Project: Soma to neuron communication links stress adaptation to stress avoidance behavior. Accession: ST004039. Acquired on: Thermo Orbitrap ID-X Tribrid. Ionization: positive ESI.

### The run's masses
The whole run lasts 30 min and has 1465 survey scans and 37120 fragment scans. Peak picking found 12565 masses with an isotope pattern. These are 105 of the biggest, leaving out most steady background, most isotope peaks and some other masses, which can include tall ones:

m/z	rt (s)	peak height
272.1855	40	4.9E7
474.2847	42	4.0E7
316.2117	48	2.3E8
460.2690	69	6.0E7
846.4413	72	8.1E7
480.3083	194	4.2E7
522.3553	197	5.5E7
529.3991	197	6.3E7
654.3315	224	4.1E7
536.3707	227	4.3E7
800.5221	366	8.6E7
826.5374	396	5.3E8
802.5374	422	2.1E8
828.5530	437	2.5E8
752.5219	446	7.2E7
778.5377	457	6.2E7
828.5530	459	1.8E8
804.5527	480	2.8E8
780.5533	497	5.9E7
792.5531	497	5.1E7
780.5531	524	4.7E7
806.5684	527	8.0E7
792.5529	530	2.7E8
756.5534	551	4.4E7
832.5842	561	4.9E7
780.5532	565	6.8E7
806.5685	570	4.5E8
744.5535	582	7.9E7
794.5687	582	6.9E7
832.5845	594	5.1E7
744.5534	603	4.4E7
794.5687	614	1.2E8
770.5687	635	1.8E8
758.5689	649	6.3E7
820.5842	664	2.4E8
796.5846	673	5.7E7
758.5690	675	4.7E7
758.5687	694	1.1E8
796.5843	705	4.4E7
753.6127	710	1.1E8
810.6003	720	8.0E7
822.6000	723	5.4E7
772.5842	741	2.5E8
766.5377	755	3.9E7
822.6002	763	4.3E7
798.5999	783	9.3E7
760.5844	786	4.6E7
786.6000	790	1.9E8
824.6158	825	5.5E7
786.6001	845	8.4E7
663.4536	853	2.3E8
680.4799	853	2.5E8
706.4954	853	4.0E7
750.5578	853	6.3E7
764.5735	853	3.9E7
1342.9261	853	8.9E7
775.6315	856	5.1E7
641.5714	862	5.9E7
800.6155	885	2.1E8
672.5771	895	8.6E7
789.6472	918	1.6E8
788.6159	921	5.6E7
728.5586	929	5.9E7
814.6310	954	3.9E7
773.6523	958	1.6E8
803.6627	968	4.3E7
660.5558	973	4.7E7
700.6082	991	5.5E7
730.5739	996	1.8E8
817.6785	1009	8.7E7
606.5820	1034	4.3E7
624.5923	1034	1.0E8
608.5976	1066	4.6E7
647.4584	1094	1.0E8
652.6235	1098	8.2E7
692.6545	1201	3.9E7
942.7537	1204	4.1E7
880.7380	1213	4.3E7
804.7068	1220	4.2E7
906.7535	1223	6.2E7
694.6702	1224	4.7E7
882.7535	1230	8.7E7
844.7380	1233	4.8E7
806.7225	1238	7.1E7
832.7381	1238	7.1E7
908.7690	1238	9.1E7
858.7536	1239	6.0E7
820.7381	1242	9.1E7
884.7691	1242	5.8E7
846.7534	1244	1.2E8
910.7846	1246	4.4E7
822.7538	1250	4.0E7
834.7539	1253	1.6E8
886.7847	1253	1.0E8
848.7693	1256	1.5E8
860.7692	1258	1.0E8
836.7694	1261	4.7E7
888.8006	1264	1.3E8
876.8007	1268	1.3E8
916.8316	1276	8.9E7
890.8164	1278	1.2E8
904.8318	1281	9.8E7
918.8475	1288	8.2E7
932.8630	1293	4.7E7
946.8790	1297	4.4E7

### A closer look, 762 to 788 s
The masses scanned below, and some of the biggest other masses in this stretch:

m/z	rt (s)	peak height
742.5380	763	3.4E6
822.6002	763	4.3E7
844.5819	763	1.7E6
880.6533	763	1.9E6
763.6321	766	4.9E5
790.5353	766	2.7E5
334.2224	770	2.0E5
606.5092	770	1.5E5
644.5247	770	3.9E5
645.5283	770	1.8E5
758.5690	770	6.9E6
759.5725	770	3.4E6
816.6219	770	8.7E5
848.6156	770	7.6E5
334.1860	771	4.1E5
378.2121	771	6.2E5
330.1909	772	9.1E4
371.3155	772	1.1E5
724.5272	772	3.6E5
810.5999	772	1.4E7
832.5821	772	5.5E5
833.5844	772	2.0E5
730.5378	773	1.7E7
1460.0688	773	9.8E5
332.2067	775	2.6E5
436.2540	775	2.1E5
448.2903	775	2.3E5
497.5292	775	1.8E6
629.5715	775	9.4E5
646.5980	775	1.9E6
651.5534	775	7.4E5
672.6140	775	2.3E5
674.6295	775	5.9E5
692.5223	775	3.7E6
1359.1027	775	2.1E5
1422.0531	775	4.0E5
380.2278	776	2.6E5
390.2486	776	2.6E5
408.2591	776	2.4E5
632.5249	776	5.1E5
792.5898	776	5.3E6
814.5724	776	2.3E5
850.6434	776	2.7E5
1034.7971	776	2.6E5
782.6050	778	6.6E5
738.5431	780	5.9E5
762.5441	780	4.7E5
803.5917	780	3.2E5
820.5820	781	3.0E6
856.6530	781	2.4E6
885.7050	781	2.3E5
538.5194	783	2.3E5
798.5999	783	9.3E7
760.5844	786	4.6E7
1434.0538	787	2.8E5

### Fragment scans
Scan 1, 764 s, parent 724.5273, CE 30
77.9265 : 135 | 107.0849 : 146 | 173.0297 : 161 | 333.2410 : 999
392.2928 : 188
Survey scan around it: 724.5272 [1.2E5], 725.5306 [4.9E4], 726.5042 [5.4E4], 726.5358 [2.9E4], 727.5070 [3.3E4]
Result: The ion is C41H75NO7P+. Confidence 0.99.
Fragment ions: m/z 392.2928 C27H38NO+ | m/z 333.2410 C21H33O3+ | m/z 107.0849 C8H11+

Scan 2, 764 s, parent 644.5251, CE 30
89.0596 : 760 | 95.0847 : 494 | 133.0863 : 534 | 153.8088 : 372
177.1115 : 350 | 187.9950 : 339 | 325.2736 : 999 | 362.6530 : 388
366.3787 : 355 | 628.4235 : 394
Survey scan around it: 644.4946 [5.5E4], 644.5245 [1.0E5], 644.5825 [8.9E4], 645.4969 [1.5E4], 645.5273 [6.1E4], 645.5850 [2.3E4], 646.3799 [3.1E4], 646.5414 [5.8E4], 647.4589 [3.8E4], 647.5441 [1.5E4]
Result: Best ion formula, uncertain: C40H70NO5+. The spectrum may be mixed.
Fragment ions: m/z 325.2736 C20H37O3+ | m/z 95.0847 C7H11+

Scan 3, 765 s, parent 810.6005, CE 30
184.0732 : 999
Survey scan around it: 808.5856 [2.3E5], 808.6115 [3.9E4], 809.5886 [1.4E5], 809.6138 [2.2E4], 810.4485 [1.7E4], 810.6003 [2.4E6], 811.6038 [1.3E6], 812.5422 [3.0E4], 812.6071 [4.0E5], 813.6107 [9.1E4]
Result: Lipid PC 38:4 (C46H84NO8P, [M+H]+); chains and positions are not fixed. Confidence 0.98.
Fragment ions: m/z 184.0732 C5H15NO4P+

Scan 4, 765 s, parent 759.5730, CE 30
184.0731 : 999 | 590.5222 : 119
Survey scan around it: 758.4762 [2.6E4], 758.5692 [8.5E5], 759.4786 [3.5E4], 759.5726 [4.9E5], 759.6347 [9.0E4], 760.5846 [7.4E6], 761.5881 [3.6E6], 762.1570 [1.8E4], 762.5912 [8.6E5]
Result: Lipid PC 34:2 (C42H80NO8P, [M+H]+); chains and positions are not fixed. What was isolated is the M+1 isotope of that ion. Confidence 0.93.

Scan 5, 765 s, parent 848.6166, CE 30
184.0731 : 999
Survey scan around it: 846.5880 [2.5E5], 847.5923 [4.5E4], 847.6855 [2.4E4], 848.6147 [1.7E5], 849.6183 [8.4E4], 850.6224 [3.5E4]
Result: C49H87NO8P+; most likely C49H86NO8P as [M+H]+. No structure assigned. Confidence 0.90. Class: Glycerophospholipids.
Fragment ions: m/z 184.0731 C5H15NO4P+

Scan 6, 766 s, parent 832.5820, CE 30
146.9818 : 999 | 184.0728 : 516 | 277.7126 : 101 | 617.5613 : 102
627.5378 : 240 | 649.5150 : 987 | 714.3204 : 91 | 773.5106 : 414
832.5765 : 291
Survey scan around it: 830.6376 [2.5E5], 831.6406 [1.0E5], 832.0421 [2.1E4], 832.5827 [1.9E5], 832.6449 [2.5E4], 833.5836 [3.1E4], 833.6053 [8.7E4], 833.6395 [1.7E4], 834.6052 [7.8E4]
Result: C46H84NNaO8P+; most likely C46H84NO8P as [M+Na]+. No structure assigned. Confidence 0.95.
Fragment ions: m/z 832.5765 C46H84NNaO8P+ (precursor) | m/z 627.5378 C44H69NO+• | m/z 146.9818 C2H5NaO4P+

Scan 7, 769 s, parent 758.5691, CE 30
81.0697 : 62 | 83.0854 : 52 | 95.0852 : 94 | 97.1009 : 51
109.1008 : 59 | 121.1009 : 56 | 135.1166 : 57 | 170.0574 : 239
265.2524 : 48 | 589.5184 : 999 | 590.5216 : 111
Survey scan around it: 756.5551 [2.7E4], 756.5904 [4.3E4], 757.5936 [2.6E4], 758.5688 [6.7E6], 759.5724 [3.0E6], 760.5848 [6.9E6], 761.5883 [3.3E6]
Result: C42H81NO8P+; most likely C42H80NO8P as [M+H]+. No structure assigned. Confidence 1.00.
Fragment ions: m/z 589.5184 C38H69O4+ (C4H12NO4P lost) | m/z 265.2524 C18H33O+ | m/z 170.0574 C4H13NO4P+ | m/z 135.1166 C10H15+ | m/z 121.1009 C9H13+ | m/z 109.1008 C8H13+ | m/z 97.1009 C7H13+ | m/z 95.0852 C7H11+ | m/z 83.0854 C6H11+ | m/z 81.0697 C6H9+
Structure candidates for C42H80NO8P [M+H]+, most likely first: CCCCCCCC=CCCCCCCCC(=O)OCC(COP(=O)(O)OCCN(C)C)OC(=O)CCCCCCCC=CCCCCCCCC (in silico) 0.08 | PE-NMe2(20:2(11Z,14Z)/15:0), CCCCCC=CCC=CCCCCCCCCCC(=O)OCC(COP(=O)(O)OCCN(C)C)OC(=O)CCCCCCCCCCCCCC 0.04 | CCCCCCCC=CCCCCCCCC(=O)OC(COC(=O)CCCCCCCC=CCCCCCCCC)COP(=O)(O)OCCN(C)C (in silico) 0.03 | something else 0.85

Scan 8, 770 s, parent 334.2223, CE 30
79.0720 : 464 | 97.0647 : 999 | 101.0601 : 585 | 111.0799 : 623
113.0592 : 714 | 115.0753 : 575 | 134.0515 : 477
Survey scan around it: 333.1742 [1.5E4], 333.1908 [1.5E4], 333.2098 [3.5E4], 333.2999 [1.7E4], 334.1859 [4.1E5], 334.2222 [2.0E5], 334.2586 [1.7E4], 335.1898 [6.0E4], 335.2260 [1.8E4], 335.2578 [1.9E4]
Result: The ion is C16H32NO6+. Confidence 0.92.
Fragment ions: m/z 115.0753 C6H11O2+ | m/z 113.0592 C6H9O2+ | m/z 111.0799 C7H11O+ | m/z 101.0601 C5H9O2+ | m/z 97.0647 C6H9O+

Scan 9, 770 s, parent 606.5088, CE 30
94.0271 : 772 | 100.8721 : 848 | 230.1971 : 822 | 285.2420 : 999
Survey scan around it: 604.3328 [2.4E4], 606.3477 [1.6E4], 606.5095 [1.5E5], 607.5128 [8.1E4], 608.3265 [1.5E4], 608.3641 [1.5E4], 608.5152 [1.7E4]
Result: C37H68NO5+; most likely C37H64O5 as [M+NH4]+. No structure assigned.

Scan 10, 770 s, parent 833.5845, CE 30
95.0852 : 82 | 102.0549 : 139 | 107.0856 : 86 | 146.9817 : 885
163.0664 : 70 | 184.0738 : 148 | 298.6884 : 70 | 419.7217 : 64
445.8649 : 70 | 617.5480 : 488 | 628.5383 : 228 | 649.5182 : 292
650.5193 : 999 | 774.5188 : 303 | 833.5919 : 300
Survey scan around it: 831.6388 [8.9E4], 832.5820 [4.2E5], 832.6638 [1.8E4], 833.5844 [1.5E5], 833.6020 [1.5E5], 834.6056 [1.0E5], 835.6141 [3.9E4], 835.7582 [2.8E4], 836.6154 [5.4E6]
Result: Best ion formula, uncertain: C46H84NNaO8P+. What was isolated is the M+1 isotope of that ion. Confidence 0.89.

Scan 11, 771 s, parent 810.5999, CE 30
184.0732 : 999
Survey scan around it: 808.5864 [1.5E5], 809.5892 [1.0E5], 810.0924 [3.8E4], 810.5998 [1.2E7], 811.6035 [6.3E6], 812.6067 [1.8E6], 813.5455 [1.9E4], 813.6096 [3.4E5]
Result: C46H85NO8P+; most likely C46H84NO8P as [M+H]+. No structure assigned. Confidence 1.00.
Fragment ions: m/z 184.0732 C5H15NO4P+

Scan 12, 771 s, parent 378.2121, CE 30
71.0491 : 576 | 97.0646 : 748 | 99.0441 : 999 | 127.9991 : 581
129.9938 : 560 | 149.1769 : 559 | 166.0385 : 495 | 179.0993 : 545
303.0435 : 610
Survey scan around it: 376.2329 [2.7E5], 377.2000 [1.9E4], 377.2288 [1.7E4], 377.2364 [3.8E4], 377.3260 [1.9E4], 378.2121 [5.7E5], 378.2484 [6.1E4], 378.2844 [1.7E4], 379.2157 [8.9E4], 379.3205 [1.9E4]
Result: The ion is C17H32NO8+. This scan alone may not settle the call.

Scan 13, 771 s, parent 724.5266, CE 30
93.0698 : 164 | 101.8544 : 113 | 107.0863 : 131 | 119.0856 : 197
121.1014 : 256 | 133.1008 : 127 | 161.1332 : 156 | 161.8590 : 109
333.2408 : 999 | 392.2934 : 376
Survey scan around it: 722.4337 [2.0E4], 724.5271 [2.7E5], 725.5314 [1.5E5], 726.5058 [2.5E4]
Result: The ion is C41H75NO7P+. Confidence 0.98.
Fragment ions: m/z 392.2934 C27H38NO+ | m/z 333.2408 C21H33O3+ | m/z 133.1008 C10H13+ | m/z 121.1014 C9H13+ | m/z 119.0856 C9H11+ | m/z 107.0863 C8H11+ | m/z 93.0698 C7H9+

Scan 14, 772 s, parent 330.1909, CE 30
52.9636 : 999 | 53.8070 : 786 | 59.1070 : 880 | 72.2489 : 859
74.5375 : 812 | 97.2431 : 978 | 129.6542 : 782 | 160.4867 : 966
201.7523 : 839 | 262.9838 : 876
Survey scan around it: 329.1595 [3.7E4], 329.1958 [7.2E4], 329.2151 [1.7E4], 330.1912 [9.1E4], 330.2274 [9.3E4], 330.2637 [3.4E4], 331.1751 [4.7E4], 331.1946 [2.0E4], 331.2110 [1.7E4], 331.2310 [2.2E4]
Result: Best ion formula, uncertain: C16H28NO6+. This scan alone may not settle the call. Much of the strong signal is not assigned to this ion. The spectrum may be mixed.

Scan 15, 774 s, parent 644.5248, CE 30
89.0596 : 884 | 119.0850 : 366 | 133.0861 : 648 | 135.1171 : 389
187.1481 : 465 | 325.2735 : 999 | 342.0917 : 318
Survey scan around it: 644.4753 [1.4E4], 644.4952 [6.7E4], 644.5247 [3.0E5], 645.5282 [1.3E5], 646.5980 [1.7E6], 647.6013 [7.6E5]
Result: Best ion formula, uncertain: C40H70NO5+. Confidence 0.71.
Fragment ions: m/z 325.2735 C20H37O3+ | m/z 187.1481 C14H19+ | m/z 135.1171 C10H15+ | m/z 119.0850 C9H11+

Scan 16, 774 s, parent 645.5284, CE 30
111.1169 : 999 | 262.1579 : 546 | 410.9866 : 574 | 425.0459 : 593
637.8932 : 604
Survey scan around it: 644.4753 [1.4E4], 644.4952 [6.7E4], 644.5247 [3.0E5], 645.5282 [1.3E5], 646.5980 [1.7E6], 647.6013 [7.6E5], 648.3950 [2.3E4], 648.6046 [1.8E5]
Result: Best ion formula, uncertain: C40H70NO5+. What was isolated is the M+1 isotope of that ion.

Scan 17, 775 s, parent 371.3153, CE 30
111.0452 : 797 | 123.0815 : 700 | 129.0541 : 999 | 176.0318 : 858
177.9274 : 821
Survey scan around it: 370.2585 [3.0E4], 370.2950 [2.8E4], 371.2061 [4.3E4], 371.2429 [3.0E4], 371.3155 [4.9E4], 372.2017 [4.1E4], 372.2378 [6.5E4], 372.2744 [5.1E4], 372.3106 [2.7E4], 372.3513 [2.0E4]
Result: Best ion formula, uncertain: C22H43O4+. The spectrum may be mixed.

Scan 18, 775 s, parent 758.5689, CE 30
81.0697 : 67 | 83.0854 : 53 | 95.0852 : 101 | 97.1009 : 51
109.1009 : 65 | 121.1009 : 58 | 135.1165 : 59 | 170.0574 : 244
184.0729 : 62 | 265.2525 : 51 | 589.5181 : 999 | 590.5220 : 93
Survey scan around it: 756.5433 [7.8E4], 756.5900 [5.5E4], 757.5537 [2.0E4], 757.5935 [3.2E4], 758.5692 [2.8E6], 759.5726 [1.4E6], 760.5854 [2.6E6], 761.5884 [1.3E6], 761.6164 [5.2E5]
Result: C42H81NO8P+; most likely C42H80NO8P as [M+H]+. No structure assigned. Confidence 1.00.
Fragment ions: m/z 589.5181 C38H69O4+ (C4H12NO4P lost) | m/z 265.2525 C18H33O+ | m/z 184.0729 C5H15NO4P+ | m/z 170.0574 C4H13NO4P+ | m/z 135.1165 C10H15+ | m/z 121.1009 C9H13+ | m/z 109.1009 C8H13+ | m/z 97.1009 C7H13+ | m/z 95.0852 C7H11+ | m/z 83.0854 C6H11+ | m/z 81.0697 C6H9+
Structure candidates for C42H80NO8P [M+H]+, most likely first: CCCCCCCC=CCCCCCCCC(=O)OCC(COP(=O)(O)OCCN(C)C)OC(=O)CCCCCCCC=CCCCCCCCC (in silico) 0.08 | PE-NMe2(20:2(11Z,14Z)/15:0), CCCCCC=CCC=CCCCCCCCCCC(=O)OCC(COP(=O)(O)OCCN(C)C)OC(=O)CCCCCCCCCCCCCC 0.04 | CCCCCCCC=CCCCCCCCC(=O)OC(COC(=O)CCCCCCCC=CCCCCCCCC)COP(=O)(O)OCCN(C)C (in silico) 0.03 | something else 0.85

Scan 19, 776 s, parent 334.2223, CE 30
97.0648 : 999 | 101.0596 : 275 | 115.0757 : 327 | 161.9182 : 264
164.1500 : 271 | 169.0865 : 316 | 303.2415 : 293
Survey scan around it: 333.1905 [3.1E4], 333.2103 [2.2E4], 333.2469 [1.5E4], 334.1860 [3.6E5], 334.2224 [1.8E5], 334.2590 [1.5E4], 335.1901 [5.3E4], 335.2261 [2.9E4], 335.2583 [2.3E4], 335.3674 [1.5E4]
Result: Best ion formula, uncertain: C16H32NO6+. Confidence 0.67. The spectrum may be mixed.
Fragment ions: m/z 169.0865 C9H13O3+ | m/z 115.0757 C6H11O2+ | m/z 101.0596 C5H9O2+ | m/z 97.0648 C6H9O+

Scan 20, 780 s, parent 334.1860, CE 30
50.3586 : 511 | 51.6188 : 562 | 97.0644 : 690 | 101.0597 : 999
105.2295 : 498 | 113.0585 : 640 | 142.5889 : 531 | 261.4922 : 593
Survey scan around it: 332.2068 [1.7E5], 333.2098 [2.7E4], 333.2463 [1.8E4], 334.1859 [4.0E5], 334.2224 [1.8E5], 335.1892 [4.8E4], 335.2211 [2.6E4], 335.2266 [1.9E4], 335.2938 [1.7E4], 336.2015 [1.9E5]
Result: Best ion formula, uncertain: C15H28NO7+. Much of the strong signal is not assigned to this ion.

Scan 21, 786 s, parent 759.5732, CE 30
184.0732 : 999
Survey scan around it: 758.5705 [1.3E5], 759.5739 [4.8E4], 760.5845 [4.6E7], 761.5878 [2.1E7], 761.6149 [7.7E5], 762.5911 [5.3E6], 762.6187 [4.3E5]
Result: Best ion formula, uncertain: C42H81NO8P+.

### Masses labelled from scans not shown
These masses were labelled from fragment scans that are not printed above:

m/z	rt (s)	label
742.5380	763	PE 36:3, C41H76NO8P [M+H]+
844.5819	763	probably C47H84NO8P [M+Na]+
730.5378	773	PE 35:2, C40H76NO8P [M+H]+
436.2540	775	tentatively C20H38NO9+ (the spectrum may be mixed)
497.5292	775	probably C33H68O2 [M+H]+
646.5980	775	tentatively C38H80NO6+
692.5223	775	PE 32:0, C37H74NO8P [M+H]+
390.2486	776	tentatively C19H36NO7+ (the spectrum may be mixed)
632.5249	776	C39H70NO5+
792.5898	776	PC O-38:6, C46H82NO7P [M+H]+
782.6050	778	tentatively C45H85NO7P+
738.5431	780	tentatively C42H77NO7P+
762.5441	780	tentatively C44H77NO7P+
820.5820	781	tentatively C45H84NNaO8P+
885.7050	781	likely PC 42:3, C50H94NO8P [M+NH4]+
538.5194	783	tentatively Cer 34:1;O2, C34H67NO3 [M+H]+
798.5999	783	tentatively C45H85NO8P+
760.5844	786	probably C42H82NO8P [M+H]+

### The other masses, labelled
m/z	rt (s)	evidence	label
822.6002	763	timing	probably [M+H]+ of the molecule that gives 844.5819 (C47H84NO8P)
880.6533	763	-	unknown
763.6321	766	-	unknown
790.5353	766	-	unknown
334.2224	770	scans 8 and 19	C16H32NO6+
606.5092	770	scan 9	probably C37H64O5 [M+NH4]+
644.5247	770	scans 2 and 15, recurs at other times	tentatively C40H70NO5+ (the spectrum may be mixed) (perhaps background, or a peak's tail)
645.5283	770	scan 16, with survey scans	probably an isotope peak of 644.5247
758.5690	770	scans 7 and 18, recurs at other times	probably C42H80NO8P [M+H]+ (perhaps background, or a peak's tail)
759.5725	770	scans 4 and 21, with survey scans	probably an isotope peak of 758.5690
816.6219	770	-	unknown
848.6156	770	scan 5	probably C49H86NO8P [M+H]+
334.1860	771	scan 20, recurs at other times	tentatively C15H28NO7+ (the spectrum may be mixed) (perhaps background, or a peak's tail)
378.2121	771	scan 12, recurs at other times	probably C17H32NO8+ (perhaps background, or a peak's tail)
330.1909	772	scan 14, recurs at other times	tentatively C16H28NO6+ (the spectrum may be mixed) (perhaps background, or a peak's tail)
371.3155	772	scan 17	tentatively C22H43O4+ (the spectrum may be mixed)
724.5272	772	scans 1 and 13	C41H75NO7P+
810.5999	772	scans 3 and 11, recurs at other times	PC 38:4, C46H84NO8P [M+H]+ (perhaps background, or a peak's tail)
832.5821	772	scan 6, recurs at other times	probably C46H84NO8P [M+Na]+ (perhaps background, or a peak's tail)
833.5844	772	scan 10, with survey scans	probably an isotope peak of 832.5821
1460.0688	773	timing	probably [2M+H]+ of the molecule that gives 730.5378 (PE 35:2)
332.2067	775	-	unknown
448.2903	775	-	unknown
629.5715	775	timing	probably [M+H]+ of the molecule that gives 646.5980 (tentatively C38H76O6)
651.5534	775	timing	probably [M+Na]+ of the molecule that gives 646.5980 (tentatively C38H76O6)
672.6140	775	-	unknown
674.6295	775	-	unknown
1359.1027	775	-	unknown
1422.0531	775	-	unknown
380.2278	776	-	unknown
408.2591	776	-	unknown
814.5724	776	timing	probably [M+Na]+ of the molecule that gives 792.5898 (PC O-38:6)
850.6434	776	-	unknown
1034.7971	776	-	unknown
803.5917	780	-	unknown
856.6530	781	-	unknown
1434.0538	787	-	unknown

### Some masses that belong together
- At 763 s, 2 masses probably come from one molecule, C47H84NO8P: 844.5819 [M+Na]+ and 822.6002 [M+H]+.
- At 773 s, 2 masses probably come from one molecule, PE 35:2 (C40H76NO8P): 730.5378 [M+H]+ and 1460.0688 [2M+H]+.
- At 775 s, 3 masses probably come from one molecule, C38H76O6: 646.5980 [M+NH4]+, 629.5715 [M+H]+ and 651.5534 [M+Na]+.
- At 776 s, 2 masses probably come from one molecule, PC O-38:6 (C46H82NO7P): 792.5898 [M+H]+ and 814.5724 [M+Na]+.